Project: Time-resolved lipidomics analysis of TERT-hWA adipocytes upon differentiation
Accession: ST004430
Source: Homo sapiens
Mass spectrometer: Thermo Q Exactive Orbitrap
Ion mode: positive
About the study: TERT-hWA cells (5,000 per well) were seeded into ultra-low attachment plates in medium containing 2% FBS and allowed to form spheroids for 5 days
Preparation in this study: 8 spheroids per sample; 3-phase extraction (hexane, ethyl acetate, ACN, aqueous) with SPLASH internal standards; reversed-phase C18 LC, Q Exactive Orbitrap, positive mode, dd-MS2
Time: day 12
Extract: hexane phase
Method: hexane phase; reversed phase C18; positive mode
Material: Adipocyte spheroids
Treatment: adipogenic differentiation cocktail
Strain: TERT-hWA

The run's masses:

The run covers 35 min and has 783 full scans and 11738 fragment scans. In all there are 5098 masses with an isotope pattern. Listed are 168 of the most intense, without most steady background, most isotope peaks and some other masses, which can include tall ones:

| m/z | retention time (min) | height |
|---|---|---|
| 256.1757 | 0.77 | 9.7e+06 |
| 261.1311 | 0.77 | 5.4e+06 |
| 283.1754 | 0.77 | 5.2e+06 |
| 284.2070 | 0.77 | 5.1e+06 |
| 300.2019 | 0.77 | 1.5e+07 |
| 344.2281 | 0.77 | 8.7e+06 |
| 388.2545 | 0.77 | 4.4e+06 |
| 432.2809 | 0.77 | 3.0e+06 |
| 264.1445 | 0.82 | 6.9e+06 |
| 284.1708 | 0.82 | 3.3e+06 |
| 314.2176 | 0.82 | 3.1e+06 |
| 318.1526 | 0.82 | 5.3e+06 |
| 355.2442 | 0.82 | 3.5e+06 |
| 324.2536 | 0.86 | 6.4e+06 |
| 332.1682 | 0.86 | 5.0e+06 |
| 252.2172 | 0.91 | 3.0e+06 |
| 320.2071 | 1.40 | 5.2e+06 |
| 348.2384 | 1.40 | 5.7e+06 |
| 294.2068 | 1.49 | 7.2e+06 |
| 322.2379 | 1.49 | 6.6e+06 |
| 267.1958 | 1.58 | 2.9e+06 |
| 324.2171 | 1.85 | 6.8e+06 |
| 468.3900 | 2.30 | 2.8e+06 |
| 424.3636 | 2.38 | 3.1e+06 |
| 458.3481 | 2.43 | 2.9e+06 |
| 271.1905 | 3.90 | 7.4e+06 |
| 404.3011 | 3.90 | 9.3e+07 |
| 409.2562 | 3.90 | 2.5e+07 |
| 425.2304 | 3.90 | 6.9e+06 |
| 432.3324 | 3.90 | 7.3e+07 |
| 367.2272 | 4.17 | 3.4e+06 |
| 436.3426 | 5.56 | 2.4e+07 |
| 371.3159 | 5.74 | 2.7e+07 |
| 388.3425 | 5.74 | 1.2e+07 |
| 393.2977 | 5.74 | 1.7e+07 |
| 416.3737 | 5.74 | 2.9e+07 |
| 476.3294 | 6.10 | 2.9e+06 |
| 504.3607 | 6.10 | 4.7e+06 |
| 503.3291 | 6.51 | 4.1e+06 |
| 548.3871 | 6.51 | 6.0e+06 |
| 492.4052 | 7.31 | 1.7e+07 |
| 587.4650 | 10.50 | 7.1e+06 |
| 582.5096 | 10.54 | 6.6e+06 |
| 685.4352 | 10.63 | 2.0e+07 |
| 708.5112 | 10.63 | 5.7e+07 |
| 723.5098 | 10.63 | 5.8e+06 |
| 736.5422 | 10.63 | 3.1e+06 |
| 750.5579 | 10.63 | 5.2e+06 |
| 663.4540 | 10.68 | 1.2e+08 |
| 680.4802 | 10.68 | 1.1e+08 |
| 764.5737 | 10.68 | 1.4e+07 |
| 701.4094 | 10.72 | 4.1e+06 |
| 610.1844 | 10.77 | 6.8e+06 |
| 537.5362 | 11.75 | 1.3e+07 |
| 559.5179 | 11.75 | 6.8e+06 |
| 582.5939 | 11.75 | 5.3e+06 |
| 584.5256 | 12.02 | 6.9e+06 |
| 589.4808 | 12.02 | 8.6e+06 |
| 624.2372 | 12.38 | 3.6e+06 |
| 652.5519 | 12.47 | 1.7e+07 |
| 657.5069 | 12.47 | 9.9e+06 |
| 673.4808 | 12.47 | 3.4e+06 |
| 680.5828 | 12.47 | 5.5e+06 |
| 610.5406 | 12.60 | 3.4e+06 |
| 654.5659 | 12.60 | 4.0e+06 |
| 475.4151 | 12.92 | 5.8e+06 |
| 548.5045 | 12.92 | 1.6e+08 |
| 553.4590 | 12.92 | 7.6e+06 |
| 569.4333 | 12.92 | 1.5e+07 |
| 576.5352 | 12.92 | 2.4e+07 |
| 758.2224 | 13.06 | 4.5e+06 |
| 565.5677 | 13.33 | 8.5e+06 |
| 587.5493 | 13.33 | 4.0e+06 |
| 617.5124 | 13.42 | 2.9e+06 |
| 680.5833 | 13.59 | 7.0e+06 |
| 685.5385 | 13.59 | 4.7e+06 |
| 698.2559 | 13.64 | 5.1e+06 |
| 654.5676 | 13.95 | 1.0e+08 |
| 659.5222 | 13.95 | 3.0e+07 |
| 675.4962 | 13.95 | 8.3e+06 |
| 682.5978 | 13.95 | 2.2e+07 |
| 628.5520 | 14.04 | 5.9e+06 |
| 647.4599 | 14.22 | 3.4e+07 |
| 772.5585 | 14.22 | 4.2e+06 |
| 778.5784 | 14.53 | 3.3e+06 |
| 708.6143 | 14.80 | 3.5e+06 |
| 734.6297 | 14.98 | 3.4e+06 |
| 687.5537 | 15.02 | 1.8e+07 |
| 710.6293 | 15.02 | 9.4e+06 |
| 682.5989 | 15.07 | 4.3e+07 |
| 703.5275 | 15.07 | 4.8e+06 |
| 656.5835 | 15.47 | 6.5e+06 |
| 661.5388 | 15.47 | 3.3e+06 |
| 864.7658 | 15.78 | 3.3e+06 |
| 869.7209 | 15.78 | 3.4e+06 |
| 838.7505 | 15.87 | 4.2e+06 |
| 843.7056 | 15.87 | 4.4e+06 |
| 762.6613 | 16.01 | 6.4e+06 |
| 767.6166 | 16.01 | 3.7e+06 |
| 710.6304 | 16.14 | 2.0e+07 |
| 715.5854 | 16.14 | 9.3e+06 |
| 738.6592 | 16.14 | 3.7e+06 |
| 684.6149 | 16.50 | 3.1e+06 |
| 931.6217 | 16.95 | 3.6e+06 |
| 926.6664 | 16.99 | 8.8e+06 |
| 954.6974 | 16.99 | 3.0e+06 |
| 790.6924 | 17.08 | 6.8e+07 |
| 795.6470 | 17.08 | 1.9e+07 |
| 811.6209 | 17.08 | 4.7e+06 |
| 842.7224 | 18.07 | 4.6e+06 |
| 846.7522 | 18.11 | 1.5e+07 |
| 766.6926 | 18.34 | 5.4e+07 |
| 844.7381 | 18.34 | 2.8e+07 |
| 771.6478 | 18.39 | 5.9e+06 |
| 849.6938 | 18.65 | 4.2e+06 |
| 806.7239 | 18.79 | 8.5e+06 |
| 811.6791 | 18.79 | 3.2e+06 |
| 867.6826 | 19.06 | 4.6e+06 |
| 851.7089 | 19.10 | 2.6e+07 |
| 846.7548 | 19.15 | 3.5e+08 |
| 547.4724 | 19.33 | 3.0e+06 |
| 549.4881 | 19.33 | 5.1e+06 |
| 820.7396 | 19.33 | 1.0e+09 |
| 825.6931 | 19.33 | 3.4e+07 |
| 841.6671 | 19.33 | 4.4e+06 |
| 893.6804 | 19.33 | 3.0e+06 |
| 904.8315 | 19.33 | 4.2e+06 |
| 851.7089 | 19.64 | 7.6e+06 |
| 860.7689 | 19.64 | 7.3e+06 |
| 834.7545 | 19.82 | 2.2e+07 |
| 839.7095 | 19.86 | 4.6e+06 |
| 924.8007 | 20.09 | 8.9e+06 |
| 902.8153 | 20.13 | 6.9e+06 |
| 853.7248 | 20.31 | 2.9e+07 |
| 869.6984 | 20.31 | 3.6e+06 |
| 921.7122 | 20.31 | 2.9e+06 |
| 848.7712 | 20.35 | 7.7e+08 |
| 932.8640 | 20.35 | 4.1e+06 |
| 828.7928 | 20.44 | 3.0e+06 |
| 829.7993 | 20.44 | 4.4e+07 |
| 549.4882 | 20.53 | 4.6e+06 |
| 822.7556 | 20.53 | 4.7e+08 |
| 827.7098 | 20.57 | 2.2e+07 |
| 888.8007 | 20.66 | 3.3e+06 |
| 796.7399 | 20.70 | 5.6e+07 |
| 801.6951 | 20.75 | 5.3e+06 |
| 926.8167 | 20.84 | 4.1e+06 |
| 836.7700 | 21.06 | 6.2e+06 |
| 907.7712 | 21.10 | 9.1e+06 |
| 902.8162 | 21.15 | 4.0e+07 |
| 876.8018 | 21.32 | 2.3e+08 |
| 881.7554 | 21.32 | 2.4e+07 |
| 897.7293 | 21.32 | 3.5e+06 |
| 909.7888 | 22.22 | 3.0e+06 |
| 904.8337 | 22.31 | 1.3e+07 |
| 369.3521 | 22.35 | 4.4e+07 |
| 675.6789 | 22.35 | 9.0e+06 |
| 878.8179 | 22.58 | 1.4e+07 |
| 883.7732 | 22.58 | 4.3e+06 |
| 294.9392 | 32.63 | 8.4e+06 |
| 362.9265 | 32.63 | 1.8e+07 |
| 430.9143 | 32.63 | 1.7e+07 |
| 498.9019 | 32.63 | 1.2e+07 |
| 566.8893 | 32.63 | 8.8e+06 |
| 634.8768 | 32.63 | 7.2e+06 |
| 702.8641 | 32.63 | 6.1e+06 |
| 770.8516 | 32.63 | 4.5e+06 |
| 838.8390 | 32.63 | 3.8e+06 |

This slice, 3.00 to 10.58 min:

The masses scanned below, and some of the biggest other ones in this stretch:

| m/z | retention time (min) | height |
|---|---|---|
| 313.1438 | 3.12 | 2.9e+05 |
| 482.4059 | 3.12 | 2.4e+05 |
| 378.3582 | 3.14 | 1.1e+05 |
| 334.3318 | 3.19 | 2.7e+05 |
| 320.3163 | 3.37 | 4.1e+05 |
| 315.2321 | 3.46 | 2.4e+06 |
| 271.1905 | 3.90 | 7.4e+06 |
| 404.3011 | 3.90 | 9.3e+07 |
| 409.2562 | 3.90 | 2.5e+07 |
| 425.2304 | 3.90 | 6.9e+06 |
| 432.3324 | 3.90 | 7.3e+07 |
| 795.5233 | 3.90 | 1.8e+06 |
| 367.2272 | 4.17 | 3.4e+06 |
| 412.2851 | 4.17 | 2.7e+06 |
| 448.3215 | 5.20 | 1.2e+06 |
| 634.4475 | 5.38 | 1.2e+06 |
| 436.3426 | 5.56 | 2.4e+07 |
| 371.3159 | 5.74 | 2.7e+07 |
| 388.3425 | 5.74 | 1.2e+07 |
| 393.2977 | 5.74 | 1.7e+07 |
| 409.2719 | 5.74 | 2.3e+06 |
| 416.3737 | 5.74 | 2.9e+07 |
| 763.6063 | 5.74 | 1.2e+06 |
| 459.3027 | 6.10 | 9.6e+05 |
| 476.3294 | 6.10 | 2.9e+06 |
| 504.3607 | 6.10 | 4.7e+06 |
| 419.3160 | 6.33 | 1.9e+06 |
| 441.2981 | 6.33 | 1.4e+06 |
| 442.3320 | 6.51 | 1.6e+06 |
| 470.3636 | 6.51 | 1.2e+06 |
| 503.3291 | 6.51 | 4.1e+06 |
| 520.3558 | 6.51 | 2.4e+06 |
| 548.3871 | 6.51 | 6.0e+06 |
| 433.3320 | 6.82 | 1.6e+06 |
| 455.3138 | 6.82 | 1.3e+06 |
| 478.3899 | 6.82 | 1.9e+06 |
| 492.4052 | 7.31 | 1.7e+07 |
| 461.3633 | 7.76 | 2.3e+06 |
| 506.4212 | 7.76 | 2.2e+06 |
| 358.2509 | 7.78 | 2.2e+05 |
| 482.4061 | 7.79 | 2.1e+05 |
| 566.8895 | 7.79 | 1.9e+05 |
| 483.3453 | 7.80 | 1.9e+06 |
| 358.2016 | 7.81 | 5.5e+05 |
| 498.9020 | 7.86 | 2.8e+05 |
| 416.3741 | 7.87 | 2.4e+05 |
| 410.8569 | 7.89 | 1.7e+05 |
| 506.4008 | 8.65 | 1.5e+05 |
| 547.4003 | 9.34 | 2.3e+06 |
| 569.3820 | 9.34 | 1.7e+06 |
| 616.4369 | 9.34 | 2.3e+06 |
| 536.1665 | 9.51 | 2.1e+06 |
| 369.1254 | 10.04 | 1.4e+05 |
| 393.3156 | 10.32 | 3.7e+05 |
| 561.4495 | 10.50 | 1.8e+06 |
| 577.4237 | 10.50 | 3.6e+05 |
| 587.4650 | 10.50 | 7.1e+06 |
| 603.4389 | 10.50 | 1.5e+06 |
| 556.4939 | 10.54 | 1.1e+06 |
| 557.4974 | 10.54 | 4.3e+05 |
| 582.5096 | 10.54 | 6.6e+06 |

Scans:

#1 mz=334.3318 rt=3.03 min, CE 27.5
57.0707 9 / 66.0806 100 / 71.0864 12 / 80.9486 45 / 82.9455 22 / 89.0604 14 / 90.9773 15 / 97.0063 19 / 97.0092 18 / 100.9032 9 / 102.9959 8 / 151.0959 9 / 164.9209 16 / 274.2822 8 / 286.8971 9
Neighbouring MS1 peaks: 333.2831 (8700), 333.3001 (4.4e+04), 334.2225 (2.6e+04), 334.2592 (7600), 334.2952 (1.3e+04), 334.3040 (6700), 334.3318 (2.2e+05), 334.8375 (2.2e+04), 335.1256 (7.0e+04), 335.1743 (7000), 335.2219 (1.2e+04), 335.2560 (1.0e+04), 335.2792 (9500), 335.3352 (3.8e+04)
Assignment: Small ions: 89.0604 C4H9O2+, 71.0864 C5H11+, 57.0707 C4H9+. No confident formula. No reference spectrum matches.

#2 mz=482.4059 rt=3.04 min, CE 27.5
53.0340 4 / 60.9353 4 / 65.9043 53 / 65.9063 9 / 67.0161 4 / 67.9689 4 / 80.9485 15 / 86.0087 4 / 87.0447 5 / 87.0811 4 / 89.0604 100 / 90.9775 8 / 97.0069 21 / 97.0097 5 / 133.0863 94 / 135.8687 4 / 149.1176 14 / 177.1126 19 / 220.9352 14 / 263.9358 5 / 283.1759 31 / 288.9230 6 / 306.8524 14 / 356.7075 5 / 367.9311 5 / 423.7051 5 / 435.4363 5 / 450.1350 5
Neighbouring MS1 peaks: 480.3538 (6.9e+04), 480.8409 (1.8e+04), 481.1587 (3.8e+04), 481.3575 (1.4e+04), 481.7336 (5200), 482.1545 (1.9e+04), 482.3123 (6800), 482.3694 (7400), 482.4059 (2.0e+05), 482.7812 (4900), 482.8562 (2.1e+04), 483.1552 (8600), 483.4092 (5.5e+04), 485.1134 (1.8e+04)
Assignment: C25H56NO7+; most likely C25H52O7 as [M+NH4]+. No structure assigned.
Peak formulas, by exact mass:
87.0447 = C4H7O2+
87.0811 = C5H11O+
149.1176 = C7H17O3+
283.1759 = C12H27O7+
Possible structures for C25H52O7 [M+NH4]+ (probability):
CCCCCCCCCCCCCOCCOCCOCCOCCOCCOCCO 0.17
CCCCCCCCCCCC(C)OCCOCCOCCOCCOCCOCCO (in silico) 0.04
none of these 0.79

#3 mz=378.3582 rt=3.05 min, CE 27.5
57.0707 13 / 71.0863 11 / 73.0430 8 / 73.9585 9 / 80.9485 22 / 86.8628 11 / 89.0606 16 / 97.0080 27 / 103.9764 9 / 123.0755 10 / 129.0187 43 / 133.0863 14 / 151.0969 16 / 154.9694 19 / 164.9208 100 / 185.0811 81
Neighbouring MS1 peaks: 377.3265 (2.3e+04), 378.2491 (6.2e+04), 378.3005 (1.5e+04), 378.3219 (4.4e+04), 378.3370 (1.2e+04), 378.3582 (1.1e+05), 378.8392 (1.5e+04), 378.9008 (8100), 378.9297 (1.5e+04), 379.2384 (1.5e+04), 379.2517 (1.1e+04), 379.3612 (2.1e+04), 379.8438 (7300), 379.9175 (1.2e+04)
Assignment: Best ion formula, uncertain: C21H48NO4+. The spectrum may be mixed.

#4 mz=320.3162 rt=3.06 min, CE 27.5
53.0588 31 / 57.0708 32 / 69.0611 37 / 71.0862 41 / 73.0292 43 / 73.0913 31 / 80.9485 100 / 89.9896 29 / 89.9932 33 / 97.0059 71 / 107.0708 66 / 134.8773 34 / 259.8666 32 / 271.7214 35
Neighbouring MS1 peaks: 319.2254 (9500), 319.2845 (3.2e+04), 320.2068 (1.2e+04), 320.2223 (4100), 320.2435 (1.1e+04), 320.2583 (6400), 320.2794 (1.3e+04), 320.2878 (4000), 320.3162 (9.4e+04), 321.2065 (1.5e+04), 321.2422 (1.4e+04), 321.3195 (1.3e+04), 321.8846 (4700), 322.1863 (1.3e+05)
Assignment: Best ion formula, uncertain: C18H42NO3+. A better scan would help confirm this. Much of the strong signal is not assigned to this ion.

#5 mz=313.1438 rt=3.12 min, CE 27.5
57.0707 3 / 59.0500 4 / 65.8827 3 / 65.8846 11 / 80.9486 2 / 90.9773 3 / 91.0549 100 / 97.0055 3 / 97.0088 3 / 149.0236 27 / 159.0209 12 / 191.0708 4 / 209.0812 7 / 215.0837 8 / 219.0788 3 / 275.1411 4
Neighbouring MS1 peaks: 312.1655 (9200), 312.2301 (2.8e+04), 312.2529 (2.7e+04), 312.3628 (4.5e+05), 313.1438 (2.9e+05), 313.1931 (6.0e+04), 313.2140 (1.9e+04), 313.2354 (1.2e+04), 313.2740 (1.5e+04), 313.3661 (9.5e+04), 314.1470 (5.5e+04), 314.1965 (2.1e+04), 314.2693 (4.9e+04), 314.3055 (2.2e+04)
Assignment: Likely Benzyl butyl phthalate, CCCCOC(=O)c1ccccc1C(=O)OCc1ccccc1 or a close isomer (C19H20O4, [M+H]+).
Peak formulas, by exact mass:
59.0500 = C3H7O+
91.0549 = C7H7+
149.0236 = C8H5O3+
191.0708 = C11H11O3+
209.0812 = C11H13O4+

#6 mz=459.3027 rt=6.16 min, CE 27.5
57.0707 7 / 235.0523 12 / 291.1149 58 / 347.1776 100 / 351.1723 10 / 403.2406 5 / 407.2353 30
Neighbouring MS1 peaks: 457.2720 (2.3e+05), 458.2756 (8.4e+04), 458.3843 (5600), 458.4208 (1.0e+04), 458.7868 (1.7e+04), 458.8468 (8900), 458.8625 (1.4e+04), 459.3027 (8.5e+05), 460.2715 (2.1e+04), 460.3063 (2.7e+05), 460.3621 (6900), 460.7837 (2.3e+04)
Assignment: Tentatively bis(2,4-ditert-butylphenyl) hydrogen phosphite, CC(C)(C)c1ccc(OP(O)Oc2ccc(C(C)(C)C)cc2C(C)(C)C)c(C(C)(C)C)c1 (C28H43O3P, [M+H]+). Class: Benzene and substituted derivatives.
Peak formulas, by exact mass:
57.0707 = C4H9+
235.0523 = C12H12O3P+
291.1149 = C16H20O3P+
347.1776 = C20H28O3P+
403.2406 = C24H36O3P+ loss of C4H8
Possible structures for C28H43O3P [M+H]+ (probability):
bis(2,4-ditert-butylphenyl) hydrogen phosphite, CC(C)(C)c1ccc(OP(O)Oc2ccc(C(C)(C)C)cc2C(C)(C)C)c(C(C)(C)C)c1 0.60
none of these 0.40

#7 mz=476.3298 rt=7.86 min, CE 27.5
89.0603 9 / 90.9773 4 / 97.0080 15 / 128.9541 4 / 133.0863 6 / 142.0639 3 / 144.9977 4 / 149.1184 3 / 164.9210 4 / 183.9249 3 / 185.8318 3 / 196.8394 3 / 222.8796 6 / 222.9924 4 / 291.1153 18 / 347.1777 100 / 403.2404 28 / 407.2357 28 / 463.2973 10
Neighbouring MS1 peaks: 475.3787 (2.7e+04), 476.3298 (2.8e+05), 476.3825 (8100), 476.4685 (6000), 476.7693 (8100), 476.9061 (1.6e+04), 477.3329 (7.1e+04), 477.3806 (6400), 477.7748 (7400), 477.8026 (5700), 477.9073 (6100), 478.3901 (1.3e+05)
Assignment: This mass peaks at the same time as that of scan 6, and together they fit one molecule, C28H43O3P, as [M+H]+ there and [M+NH4]+ here. Tentatively bis(2,4-ditert-butylphenyl) hydrogen phosphite, CC(C)(C)c1ccc(OP(O)Oc2ccc(C(C)(C)C)cc2C(C)(C)C)c(C(C)(C)C)c1 (C28H43O3P, [M+NH4]+). Class: Benzene and substituted derivatives.
Peak formulas, by exact mass:
291.1153 = C16H20O3P+
347.1777 = C20H28O3P+
403.2404 = C24H36O3P+ loss of C4H11N
Possible structures for C28H43O3P [M+NH4]+ (probability):
bis(2,4-ditert-butylphenyl) hydrogen phosphite, CC(C)(C)c1ccc(OP(O)Oc2ccc(C(C)(C)C)cc2C(C)(C)C)c(C(C)(C)C)c1 0.55
none of these 0.45

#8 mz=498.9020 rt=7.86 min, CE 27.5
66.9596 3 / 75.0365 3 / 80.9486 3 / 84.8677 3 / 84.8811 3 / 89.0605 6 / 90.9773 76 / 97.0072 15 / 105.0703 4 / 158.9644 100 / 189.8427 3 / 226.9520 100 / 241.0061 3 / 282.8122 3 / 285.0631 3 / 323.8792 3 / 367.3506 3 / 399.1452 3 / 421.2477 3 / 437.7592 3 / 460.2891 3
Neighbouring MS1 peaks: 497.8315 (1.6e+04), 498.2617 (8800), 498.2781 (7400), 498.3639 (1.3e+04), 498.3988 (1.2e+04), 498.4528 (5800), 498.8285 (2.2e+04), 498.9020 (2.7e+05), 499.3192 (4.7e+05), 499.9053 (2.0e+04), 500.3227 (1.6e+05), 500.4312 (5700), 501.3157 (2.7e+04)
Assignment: Reads as salt cluster ion. The spectrum may be mixed.

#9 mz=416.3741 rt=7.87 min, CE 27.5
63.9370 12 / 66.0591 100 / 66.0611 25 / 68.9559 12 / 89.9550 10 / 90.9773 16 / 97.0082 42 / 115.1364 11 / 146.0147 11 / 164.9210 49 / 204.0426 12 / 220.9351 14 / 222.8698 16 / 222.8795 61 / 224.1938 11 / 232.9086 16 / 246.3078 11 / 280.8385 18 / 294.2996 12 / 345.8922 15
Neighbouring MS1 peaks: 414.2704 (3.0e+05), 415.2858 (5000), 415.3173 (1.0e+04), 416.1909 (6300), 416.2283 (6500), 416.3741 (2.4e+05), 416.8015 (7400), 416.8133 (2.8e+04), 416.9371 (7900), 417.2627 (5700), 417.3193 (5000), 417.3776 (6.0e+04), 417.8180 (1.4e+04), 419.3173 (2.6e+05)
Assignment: Best ion formula, uncertain: C24H50NO4+. A better scan would help confirm this. Much of the strong signal is not assigned to this ion.

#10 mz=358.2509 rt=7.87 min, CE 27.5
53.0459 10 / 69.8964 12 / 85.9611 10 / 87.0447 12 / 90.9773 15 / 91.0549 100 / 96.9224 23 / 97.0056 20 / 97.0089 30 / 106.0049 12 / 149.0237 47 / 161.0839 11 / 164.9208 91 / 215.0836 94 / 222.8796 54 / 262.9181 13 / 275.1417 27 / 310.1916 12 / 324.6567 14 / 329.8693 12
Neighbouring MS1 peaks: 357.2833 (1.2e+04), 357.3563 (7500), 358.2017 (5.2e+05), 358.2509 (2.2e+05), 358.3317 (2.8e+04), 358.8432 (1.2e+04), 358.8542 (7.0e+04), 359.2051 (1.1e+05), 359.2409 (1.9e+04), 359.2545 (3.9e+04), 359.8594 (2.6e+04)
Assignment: Small ions: 91.0549 C7H7+, 87.0447 C4H7O2+. Possible markers: 91.0549 (benzyl or tropylium). No confident formula. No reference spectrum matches. The spectrum may be mixed.

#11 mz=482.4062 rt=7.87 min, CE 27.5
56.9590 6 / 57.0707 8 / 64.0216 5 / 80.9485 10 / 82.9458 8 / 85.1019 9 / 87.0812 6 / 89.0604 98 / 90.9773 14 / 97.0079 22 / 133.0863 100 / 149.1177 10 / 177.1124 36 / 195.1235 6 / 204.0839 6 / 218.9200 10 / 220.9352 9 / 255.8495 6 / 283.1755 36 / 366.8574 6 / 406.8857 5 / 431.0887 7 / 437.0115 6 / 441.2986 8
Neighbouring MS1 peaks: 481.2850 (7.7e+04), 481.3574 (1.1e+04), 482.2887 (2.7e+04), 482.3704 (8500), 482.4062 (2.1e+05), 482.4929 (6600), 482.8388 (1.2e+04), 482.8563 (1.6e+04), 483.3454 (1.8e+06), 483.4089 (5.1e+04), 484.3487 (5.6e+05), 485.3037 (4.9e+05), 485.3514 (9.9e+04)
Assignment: C25H56NO7+; most likely C25H52O7 as [M+NH4]+. No structure assigned. Class: Organooxygen compounds.
Peak formulas, by exact mass:
57.0707 = C4H9+
85.1019 = C6H13+
87.0812 = C5H11O+
149.1177 = C7H17O3+
195.1235 = C8H19O5+
283.1755 = C12H27O7+
Possible structures for C25H52O7 [M+NH4]+ (probability):
CCCCCCCCCCCCCOCCOCCOCCOCCOCCOCCO 0.27
CCCCCCCCCCCC(C)OCCOCCOCCOCCOCCOCCO (in silico) 0.08
none of these 0.65

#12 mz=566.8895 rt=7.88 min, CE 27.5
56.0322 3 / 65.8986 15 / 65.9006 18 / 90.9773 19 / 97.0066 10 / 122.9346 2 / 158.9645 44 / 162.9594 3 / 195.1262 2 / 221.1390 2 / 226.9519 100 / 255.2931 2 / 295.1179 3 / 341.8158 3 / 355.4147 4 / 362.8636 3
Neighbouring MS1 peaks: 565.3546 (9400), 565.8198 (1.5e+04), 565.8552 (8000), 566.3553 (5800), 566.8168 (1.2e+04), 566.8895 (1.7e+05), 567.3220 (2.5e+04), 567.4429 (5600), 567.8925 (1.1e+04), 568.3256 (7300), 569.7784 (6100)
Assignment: Reads as salt cluster ion.

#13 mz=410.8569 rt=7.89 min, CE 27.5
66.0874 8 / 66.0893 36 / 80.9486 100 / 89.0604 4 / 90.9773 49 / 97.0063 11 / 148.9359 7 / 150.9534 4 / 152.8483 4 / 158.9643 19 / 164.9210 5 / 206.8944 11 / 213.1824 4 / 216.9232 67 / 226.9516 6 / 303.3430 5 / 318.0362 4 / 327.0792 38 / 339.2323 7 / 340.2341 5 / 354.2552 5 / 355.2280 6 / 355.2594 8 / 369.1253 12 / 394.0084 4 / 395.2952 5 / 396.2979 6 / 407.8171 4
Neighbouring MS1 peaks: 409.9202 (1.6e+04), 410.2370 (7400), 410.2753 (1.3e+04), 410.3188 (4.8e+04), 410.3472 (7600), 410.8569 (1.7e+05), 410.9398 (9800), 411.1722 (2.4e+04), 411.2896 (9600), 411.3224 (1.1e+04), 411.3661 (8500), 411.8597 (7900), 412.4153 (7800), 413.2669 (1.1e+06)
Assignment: Probably not a sample metabolite as such: salt cluster ion, C4H4O8Cl2Na7+.

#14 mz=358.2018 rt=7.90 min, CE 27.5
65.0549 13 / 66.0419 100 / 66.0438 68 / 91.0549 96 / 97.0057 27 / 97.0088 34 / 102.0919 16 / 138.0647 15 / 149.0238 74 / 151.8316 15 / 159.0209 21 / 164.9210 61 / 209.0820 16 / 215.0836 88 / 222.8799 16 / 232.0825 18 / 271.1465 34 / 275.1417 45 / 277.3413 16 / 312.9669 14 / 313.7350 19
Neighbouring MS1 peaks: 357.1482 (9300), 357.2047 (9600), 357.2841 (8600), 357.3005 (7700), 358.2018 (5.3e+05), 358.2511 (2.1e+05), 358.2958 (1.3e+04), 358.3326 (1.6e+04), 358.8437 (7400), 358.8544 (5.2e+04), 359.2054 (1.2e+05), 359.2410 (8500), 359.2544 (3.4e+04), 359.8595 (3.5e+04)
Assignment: Best ion formula, uncertain: C21H28NO4+. This spectrum alone may not be enough to confirm it. Much of the strong signal is not assigned to this ion.

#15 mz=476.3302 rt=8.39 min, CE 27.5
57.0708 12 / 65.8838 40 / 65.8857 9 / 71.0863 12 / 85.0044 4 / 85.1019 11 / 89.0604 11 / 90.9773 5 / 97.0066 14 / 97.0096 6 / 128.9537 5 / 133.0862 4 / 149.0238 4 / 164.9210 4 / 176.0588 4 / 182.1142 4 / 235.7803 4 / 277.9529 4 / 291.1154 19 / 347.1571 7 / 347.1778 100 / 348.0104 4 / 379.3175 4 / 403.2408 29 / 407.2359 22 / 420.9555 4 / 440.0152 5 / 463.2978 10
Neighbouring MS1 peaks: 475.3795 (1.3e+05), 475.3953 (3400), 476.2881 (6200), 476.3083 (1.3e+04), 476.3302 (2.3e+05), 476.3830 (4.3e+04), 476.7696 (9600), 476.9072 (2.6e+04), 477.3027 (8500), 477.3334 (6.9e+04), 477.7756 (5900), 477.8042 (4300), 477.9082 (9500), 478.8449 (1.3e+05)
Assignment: This mass peaks at the same time as that of scan 6, and together they fit one molecule, C28H43O3P, as [M+H]+ there and [M+NH4]+ here. Tentatively bis(2,4-ditert-butylphenyl) hydrogen phosphite, CC(C)(C)c1ccc(OP(O)Oc2ccc(C(C)(C)C)cc2C(C)(C)C)c(C(C)(C)C)c1 (C28H43O3P, [M+NH4]+). Class: Benzene and substituted derivatives. A better scan would help confirm this.
Peak formulas, by exact mass:
57.0708 = C4H9+
71.0863 = C5H11+
85.1019 = C6H13+
291.1154 = C16H20O3P+
347.1778 = C20H28O3P+
403.2408 = C24H36O3P+ loss of C4H11N
Possible structures for C28H43O3P [M+NH4]+ (probability):
bis(2,4-ditert-butylphenyl) hydrogen phosphite, CC(C)(C)c1ccc(OP(O)Oc2ccc(C(C)(C)C)cc2C(C)(C)C)c(C(C)(C)C)c1 0.52
none of these 0.48

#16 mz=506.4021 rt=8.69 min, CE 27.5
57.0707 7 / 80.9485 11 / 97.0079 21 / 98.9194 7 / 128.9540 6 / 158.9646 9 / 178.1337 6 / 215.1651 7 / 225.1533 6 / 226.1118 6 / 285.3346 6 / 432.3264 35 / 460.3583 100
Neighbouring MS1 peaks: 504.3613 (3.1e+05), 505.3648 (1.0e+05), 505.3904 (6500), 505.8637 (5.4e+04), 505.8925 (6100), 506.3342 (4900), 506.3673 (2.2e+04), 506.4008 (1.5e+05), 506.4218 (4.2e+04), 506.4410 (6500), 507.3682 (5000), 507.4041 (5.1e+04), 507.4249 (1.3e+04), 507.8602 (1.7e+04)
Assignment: Small ions: 57.0707 C4H9+. Ranked ion formulas (unconfirmed): C34H52NO2+ 0.23. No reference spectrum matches.

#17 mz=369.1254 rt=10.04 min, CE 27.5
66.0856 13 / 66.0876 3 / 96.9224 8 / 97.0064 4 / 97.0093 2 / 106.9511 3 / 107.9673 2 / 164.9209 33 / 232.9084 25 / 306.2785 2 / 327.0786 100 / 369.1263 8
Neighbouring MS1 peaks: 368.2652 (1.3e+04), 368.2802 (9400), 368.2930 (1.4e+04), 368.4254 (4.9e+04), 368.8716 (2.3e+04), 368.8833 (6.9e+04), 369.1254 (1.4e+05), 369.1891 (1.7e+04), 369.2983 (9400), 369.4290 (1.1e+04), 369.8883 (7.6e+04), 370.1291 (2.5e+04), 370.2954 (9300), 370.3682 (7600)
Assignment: Best ion formula, uncertain: C21H22O4P+. This spectrum alone may not be enough to confirm it. The spectrum may be mixed.
Peak formulas, by exact mass:
327.0786 = C18H16O4P+ loss of C3H6
369.1263 = C21H22O4P+ (precursor)
Possible structures for C21H21O4P [M+H]+ (probability):
2-Isopropylphenyl diphenyl phosphate, CC(C)c1ccccc1OP(=O)(Oc1ccccc1)Oc1ccccc1 0.10
none of these 0.90

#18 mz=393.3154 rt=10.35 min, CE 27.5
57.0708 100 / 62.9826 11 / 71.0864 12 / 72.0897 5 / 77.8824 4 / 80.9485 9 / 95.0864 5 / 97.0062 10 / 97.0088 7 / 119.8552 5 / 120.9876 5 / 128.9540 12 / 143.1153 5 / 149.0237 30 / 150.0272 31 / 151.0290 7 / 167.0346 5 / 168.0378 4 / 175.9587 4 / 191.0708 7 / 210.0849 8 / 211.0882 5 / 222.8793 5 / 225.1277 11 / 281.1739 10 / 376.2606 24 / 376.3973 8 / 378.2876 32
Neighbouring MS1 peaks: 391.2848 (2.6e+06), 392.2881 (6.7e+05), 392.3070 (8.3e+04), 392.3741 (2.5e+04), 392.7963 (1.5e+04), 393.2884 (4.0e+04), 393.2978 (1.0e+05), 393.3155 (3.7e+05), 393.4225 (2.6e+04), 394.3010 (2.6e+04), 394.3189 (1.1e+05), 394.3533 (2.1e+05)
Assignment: Small ions: 95.0864 C7H11+, 71.0864 C5H11+, 57.0708 C4H9+. No confident formula. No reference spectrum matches.

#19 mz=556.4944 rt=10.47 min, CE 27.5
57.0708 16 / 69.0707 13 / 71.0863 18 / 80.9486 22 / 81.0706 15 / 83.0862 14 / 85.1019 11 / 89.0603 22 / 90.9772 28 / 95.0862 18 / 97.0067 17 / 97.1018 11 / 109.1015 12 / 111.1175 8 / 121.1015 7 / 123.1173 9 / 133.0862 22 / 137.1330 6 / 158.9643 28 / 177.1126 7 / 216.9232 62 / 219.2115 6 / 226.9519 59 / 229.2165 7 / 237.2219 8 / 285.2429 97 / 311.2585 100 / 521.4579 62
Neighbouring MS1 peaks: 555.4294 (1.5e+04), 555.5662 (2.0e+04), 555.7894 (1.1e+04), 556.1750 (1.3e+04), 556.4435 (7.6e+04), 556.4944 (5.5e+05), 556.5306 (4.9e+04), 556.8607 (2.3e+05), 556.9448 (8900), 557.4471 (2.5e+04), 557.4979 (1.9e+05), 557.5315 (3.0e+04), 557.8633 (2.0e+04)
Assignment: diacylglycerol; DG 14:0_16:1; C33H62O5; [M+NH4]+.
Peak formulas, by exact mass:
57.0708 = C4H9+
69.0707 = C5H9+
71.0863 = C5H11+
81.0706 = C6H9+
83.0862 = C6H11+
85.1019 = C6H13+
95.0862 = C7H11+
97.1018 = C7H13+
109.1015 = C8H13+
111.1175 = C8H15+
121.1015 = C9H13+
123.1173 = C9H15+
137.1330 = C10H17+
219.2115 = C16H27+
229.2165 = C14H29O2+
237.2219 = C16H29O+
285.2429 = C17H33O3+
311.2585 = C19H35O3+
521.4579 = C33H61O4+ loss of H2O + NH3

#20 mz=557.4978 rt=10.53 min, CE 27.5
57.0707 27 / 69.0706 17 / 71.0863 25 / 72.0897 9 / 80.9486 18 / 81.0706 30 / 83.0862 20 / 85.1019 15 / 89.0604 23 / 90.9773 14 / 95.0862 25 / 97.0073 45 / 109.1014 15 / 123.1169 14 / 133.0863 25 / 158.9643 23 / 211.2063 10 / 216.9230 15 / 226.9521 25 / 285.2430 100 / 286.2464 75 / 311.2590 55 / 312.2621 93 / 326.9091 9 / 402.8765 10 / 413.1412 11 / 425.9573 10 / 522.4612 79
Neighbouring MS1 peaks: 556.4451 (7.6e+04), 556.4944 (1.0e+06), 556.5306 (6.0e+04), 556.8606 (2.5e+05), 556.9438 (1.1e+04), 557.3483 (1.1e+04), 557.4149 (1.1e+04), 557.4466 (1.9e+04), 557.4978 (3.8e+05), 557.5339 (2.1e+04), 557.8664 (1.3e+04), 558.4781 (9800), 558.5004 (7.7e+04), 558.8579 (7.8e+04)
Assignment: Composition C33H66NO5+; not identified further. The selected precursor is its M+1 isotope peak.

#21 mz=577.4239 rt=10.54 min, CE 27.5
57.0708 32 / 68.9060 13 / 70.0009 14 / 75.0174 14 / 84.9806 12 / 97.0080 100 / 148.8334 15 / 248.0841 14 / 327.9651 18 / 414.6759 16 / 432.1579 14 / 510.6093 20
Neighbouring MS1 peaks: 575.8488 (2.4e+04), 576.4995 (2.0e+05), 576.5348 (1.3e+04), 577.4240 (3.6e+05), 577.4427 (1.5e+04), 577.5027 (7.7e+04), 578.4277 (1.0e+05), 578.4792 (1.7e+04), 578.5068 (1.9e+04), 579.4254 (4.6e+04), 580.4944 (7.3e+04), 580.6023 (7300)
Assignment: Comes out with scan 19, and the two masses fit one molecule, C33H62O5, as [M+NH4]+ there and [M+K]+ here. The ion is then C33H62KO5+.

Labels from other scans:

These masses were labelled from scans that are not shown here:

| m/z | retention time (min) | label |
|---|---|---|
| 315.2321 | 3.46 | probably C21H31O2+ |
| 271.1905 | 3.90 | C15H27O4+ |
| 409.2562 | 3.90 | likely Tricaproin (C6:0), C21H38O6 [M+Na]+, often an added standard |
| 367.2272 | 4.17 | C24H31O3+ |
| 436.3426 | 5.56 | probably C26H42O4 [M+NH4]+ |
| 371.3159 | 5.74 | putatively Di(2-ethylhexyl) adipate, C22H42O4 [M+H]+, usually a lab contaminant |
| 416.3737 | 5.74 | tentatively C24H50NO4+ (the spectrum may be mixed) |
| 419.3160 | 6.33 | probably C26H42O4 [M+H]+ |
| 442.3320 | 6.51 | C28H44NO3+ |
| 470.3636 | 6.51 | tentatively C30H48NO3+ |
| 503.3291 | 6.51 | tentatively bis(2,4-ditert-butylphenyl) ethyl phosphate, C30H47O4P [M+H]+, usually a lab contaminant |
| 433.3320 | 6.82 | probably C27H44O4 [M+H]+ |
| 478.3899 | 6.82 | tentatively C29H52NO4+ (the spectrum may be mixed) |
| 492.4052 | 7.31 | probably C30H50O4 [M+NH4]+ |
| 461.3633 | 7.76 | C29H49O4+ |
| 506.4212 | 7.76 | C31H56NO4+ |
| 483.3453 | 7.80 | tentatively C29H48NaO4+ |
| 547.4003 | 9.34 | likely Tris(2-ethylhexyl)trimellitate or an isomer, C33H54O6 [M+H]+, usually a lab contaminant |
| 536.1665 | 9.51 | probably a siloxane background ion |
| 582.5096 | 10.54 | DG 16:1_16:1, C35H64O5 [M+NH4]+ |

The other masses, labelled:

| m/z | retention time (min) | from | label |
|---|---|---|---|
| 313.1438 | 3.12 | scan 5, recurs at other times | likely Benzyl butyl phthalate or an isomer, C19H20O4 [M+H]+, usually a lab contaminant (perhaps background, or a peak's tail) |
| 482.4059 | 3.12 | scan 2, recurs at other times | probably C25H52O7 [M+NH4]+ (perhaps background, or a peak's tail) |
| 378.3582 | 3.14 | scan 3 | tentatively C21H48NO4+ (the spectrum may be mixed) |
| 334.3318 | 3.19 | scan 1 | unknown |
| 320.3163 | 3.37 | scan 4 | tentatively C18H42NO3+ (the spectrum may be mixed) |
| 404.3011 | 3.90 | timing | probably [M+NH4]+ of the molecule that gives 409.2562 (likely Tricaproin (C6:0)), often an added standard |
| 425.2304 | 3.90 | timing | probably [M+K]+ of the molecule that gives 409.2562 (likely Tricaproin (C6:0)), often an added standard |
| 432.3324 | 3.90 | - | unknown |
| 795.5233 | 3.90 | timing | probably [2M+Na]+ of the molecule that gives 409.2562 (likely Tricaproin (C6:0)), often an added standard |
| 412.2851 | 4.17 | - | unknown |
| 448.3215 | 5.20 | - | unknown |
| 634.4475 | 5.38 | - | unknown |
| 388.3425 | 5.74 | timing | probably [M+NH4]+ of the molecule that gives 371.3159 (putatively Di(2-ethylhexyl) adipate), usually a lab contaminant |
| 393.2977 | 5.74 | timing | probably [M+Na]+ of the molecule that gives 371.3159 (putatively Di(2-ethylhexyl) adipate), usually a lab contaminant |
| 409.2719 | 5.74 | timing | probably [M+K]+ of the molecule that gives 371.3159 (putatively Di(2-ethylhexyl) adipate), usually a lab contaminant |
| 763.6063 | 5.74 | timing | probably [2M+Na]+ of the molecule that gives 371.3159 (putatively Di(2-ethylhexyl) adipate), usually a lab contaminant |
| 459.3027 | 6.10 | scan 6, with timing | probably [M+H]+ of the molecule that gives 476.3294 (C28H43O3P), usually a lab contaminant |
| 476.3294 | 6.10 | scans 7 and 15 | tentatively bis(2,4-ditert-butylphenyl) hydrogen phosphite, C28H43O3P [M+NH4]+, usually a lab contaminant |
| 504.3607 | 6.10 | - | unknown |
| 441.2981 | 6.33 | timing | probably [M+Na]+ of the molecule that gives 419.3160 (C26H42O4) |
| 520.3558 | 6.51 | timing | probably [M+NH4]+ of the molecule that gives 503.3291 (tentatively bis(2,4-ditert-butylphenyl) ethyl phosphate), usually a lab contaminant |
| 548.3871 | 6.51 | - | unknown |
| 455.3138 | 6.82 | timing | probably [M+Na]+ of the molecule that gives 433.3320 (C27H44O4) |
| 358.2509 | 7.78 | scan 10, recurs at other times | unknown (perhaps background, or a peak's tail) |
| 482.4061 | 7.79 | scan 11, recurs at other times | probably C25H52O7 [M+NH4]+ (perhaps background, or a peak's tail) |
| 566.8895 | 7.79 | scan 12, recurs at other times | probably a salt cluster ion (perhaps background, or a peak's tail) |
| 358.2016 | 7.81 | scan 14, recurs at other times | tentatively C21H28NO4+ (the spectrum may be mixed) (perhaps background, or a peak's tail) |
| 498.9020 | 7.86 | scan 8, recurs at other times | probably a salt cluster ion (perhaps background, or a peak's tail) |
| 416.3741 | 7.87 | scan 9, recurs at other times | tentatively C24H50NO4+ (the spectrum may be mixed) (perhaps background, or a peak's tail) |
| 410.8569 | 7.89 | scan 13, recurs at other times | probably a salt cluster ion (perhaps background, or a peak's tail) |
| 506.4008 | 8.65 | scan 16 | unknown |
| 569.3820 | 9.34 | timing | probably [M+Na]+ of the molecule that gives 547.4003 (likely Tris(2-ethylhexyl)trimellitate or an isomer), usually a lab contaminant |
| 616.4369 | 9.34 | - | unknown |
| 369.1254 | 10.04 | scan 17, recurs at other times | tentatively C21H22O4P+ (the spectrum may be mixed) (perhaps background, or a peak's tail) |
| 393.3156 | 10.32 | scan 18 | unknown |
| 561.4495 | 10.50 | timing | probably [M+Na]+ of the molecule that gives 556.4939 (DG 14:0_16:1) |
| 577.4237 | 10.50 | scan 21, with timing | probably [M+K]+ of the molecule that gives 556.4939 (DG 14:0_16:1) |
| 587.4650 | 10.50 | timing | probably [M+Na]+ of the molecule that gives 582.5096 (DG 16:1_16:1) |
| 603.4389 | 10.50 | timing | probably [M+K]+ of the molecule that gives 582.5096 (DG 16:1_16:1) |
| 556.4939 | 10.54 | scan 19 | DG 14:0_16:1, C33H62O5 [M+NH4]+ |
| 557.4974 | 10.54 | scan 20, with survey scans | probably an isotope peak of 556.4939 |

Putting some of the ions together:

- At 3.90 min, 4 masses probably come from one molecule, likely Tricaproin (C6:0) (C21H38O6), often an added standard: 409.2562 [M+Na]+, 404.3011 [M+NH4]+, 425.2304 [M+K]+ and 795.5233 [2M+Na]+.
- At 5.74 min, 5 masses probably come from one molecule, putatively Di(2-ethylhexyl) adipate (C22H42O4), usually a lab contaminant: 371.3159 [M+H]+, 393.2977 [M+Na]+, 388.3425 [M+NH4]+, 409.2719 [M+K]+ and 763.6063 [2M+Na]+.
- At 6.10 min, 2 masses probably come from one molecule, tentatively bis(2,4-ditert-butylphenyl) hydrogen phosphite (C28H43O3P), usually a lab contaminant: 476.3294 [M+NH4]+ and 459.3027 [M+H]+.
- At 6.33 min, 2 masses probably come from one molecule, C26H42O4: 419.3160 [M+H]+ and 441.2981 [M+Na]+.
- At 6.51 min, 2 masses probably come from one molecule, tentatively bis(2,4-ditert-butylphenyl) ethyl phosphate (C30H47O4P), usually a lab contaminant: 503.3291 [M+H]+ and 520.3558 [M+NH4]+.
- At 6.82 min, 2 masses probably come from one molecule, C27H44O4: 433.3320 [M+H]+ and 455.3138 [M+Na]+.
- At 9.34 min, 2 masses probably come from one molecule, likely Tris(2-ethylhexyl)trimellitate or an isomer (C33H54O6), usually a lab contaminant: 547.4003 [M+H]+ and 569.3820 [M+Na]+.
- At 10.54 min, 3 masses probably come from one molecule, DG 14:0_16:1 (C33H62O5): 556.4939 [M+NH4]+, 561.4495 [M+Na]+ and 577.4237 [M+K]+.
- At 10.54 min, 3 masses probably come from one molecule, DG 16:1_16:1 (C35H64O5): 582.5096 [M+NH4]+, 587.4650 [M+Na]+ and 603.4389 [M+K]+.